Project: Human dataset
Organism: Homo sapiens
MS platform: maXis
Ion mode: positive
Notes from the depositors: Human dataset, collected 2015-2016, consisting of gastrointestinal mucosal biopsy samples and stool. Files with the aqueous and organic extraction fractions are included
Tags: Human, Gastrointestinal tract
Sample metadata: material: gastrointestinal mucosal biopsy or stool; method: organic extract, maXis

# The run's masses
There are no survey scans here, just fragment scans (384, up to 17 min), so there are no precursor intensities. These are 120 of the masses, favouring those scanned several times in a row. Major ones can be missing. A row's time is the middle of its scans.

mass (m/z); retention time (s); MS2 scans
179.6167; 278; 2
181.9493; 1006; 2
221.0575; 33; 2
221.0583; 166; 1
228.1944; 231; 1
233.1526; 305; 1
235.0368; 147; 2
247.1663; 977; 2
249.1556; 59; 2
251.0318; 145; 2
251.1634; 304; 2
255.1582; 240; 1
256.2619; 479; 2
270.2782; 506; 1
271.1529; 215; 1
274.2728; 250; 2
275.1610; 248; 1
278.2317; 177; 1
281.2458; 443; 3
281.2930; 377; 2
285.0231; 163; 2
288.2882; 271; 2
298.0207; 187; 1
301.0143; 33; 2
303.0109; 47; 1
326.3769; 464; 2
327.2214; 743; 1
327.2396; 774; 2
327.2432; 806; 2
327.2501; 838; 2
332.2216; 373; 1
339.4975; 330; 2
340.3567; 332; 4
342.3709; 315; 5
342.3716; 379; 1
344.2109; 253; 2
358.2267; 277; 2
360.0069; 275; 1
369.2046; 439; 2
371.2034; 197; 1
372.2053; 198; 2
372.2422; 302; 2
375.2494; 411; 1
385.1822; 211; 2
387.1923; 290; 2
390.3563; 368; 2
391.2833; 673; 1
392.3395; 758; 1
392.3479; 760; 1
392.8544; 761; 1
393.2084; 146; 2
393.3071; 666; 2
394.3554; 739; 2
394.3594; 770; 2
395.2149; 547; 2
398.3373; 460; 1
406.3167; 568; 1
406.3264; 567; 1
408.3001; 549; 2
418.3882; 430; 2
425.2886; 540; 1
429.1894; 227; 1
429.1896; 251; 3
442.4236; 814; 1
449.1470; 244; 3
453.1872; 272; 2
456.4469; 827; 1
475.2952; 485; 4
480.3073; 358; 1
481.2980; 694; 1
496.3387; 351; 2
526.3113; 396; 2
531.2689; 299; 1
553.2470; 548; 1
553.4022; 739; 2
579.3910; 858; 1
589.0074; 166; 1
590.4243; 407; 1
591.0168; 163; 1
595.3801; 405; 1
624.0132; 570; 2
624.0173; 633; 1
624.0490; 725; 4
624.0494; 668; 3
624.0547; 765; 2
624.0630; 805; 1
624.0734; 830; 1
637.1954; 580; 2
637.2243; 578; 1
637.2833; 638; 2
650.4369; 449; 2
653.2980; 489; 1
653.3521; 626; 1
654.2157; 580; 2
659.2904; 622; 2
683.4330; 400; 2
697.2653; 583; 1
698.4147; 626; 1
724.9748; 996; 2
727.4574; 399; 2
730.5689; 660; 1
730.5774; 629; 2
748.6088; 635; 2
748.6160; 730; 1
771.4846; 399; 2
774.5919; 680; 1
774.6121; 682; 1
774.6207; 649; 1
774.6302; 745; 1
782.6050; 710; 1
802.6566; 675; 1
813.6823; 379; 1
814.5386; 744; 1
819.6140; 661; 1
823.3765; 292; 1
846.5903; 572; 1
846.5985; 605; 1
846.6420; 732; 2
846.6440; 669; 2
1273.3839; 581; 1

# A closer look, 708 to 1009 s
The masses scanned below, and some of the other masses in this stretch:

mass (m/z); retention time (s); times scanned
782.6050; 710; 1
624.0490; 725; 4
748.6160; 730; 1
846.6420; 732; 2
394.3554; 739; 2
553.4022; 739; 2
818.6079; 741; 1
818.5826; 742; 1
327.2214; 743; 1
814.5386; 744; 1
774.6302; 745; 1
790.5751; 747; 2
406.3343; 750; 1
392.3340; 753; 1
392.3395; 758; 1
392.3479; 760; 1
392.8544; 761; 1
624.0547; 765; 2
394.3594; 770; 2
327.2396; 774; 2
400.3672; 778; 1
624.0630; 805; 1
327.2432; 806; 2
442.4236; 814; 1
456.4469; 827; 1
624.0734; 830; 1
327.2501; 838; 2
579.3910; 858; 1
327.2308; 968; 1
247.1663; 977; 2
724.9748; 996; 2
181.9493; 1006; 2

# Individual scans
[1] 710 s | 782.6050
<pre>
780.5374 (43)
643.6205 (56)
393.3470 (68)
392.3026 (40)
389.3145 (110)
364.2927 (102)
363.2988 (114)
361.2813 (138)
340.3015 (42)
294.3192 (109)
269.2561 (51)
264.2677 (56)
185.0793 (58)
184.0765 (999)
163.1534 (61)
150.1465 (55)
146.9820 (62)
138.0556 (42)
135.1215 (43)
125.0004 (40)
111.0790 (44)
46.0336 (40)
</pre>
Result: Fragment formulas: 389.3145 C22H46O3P+, 363.2988 C20H44O3P+, 264.2677 C18H34N+, 184.0765 C12H10NO+, 138.0556 C7H8NO2+, 111.0790 C7H11O+. Best ion formula, uncertain: C45H85NO7P+.

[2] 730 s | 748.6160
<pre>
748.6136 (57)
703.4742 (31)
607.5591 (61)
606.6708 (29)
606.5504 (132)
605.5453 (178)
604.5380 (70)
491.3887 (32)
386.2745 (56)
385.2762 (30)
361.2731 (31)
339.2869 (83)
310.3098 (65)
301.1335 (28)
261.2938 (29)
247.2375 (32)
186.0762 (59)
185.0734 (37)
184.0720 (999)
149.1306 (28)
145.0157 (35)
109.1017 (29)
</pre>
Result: [M+H]+ of PC O-34:0, C42H86NO7P (rule-based lipid annotation).

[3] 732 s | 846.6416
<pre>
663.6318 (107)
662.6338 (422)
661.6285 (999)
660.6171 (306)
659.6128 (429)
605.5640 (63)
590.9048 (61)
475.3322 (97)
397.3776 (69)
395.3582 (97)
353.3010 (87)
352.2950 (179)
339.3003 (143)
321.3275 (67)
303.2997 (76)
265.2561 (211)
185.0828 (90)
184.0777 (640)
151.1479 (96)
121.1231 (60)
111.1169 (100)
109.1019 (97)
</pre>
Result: Small ions: 151.1479 C11H19+, 111.1169 C8H15+, 109.1019 C8H13+. No formula scored well. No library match.

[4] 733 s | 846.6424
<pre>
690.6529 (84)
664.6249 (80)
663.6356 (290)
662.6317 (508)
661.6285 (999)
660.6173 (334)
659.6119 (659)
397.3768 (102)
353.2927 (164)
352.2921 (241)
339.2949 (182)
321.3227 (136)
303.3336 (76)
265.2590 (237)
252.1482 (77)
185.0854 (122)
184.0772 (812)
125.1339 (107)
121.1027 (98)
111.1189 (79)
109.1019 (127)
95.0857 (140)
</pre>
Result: Small ions: 109.1019 C8H13+, 95.0857 C7H11+. No formula scored well. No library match.

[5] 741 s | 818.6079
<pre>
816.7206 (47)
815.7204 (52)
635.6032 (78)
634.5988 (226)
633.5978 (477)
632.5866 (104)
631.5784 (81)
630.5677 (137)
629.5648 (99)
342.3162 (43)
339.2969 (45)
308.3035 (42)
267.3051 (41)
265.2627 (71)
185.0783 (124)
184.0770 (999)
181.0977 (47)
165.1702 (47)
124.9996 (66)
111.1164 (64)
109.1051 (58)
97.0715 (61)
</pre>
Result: Fragments: 342.3162 C24H40N+, 267.3051 C19H39+, 181.0977 C7H18O3P+, 124.9996 C2H6O4P+, 111.1164 C8H15+. Best ion formula, uncertain: C48H85NO7P+.

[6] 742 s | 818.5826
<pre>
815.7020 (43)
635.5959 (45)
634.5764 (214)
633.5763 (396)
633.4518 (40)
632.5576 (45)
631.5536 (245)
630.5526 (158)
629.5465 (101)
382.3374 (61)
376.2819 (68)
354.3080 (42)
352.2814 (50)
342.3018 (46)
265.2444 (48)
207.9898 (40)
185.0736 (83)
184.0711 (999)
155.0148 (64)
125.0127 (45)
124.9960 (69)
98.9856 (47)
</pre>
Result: Best ion formula, uncertain: C44H85NO10P+.

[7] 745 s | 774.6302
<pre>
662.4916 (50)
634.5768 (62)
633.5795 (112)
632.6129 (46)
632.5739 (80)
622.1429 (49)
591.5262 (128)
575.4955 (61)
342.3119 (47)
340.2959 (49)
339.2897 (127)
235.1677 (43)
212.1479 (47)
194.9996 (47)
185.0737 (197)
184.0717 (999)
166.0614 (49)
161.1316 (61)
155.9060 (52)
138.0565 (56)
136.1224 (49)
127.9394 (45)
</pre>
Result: A weak lead: PC O-36:1, C44H88NO7P, [M+H]+.

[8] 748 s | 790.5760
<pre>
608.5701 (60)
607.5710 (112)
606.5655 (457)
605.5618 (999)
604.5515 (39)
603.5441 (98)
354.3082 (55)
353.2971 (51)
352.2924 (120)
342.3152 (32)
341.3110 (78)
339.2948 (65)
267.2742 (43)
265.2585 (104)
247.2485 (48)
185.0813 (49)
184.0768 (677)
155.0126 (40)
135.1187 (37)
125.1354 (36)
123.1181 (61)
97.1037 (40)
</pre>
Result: Best ion formula, uncertain: C44H82NNaO7P+. This scan alone may not settle the call.

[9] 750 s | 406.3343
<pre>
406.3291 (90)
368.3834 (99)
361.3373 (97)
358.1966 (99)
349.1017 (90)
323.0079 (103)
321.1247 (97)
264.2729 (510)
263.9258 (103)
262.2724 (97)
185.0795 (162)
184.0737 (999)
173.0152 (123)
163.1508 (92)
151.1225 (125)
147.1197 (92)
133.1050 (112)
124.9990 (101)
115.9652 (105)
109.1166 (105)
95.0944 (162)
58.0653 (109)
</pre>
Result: Small ions: 151.1225 C9H15N2+, 58.0653 C3H8N+. No formula scored well. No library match.

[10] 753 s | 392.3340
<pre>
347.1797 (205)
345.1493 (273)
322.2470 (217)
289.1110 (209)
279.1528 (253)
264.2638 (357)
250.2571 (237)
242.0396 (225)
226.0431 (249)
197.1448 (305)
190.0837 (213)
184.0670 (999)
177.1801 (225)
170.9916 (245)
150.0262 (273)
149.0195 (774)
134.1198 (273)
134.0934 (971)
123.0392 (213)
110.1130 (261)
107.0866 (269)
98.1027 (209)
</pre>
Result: Small ions: 107.0866 C8H11+. No formula scored well. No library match.

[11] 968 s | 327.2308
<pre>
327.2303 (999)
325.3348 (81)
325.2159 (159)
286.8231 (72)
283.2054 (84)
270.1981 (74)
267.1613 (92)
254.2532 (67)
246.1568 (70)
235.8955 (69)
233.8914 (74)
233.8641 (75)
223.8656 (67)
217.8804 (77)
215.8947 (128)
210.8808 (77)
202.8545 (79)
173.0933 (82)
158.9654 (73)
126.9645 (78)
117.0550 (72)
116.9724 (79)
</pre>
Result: Best ion formula, uncertain: C22H31O2+.

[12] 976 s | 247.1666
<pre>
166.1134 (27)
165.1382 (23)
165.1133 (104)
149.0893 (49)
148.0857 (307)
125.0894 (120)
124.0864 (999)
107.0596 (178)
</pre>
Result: Best ion formula, uncertain: C12H19N6+.

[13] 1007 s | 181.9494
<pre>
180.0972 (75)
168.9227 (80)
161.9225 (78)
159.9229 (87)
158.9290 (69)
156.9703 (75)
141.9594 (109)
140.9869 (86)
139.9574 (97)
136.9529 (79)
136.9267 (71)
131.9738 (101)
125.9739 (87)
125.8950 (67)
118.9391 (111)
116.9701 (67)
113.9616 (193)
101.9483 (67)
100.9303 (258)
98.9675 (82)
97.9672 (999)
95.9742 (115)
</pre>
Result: Likely inorganic or metal-containing ion.

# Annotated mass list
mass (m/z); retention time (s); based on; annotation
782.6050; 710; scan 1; tentatively C45H85NO7P+
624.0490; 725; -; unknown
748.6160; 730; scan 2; PC O-34:0, C42H86NO7P [M+H]+
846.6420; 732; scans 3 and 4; unknown
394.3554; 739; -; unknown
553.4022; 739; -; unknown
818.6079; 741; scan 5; tentatively C48H85NO7P+
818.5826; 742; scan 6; tentatively C44H85NO10P+
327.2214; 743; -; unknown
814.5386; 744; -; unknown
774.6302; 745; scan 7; tentatively PC O-36:1, C44H88NO7P [M+H]+
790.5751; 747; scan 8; tentatively C44H82NNaO7P+
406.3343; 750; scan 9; unknown
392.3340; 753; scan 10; unknown
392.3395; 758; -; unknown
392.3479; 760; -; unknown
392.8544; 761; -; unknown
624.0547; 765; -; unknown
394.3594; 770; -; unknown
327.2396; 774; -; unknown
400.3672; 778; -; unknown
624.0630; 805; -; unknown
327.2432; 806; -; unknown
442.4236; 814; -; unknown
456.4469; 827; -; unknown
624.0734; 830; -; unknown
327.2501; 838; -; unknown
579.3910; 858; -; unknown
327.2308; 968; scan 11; tentatively C22H31O2+
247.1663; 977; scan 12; tentatively C12H19N6+
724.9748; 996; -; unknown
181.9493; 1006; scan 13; probably an inorganic or metal-containing ion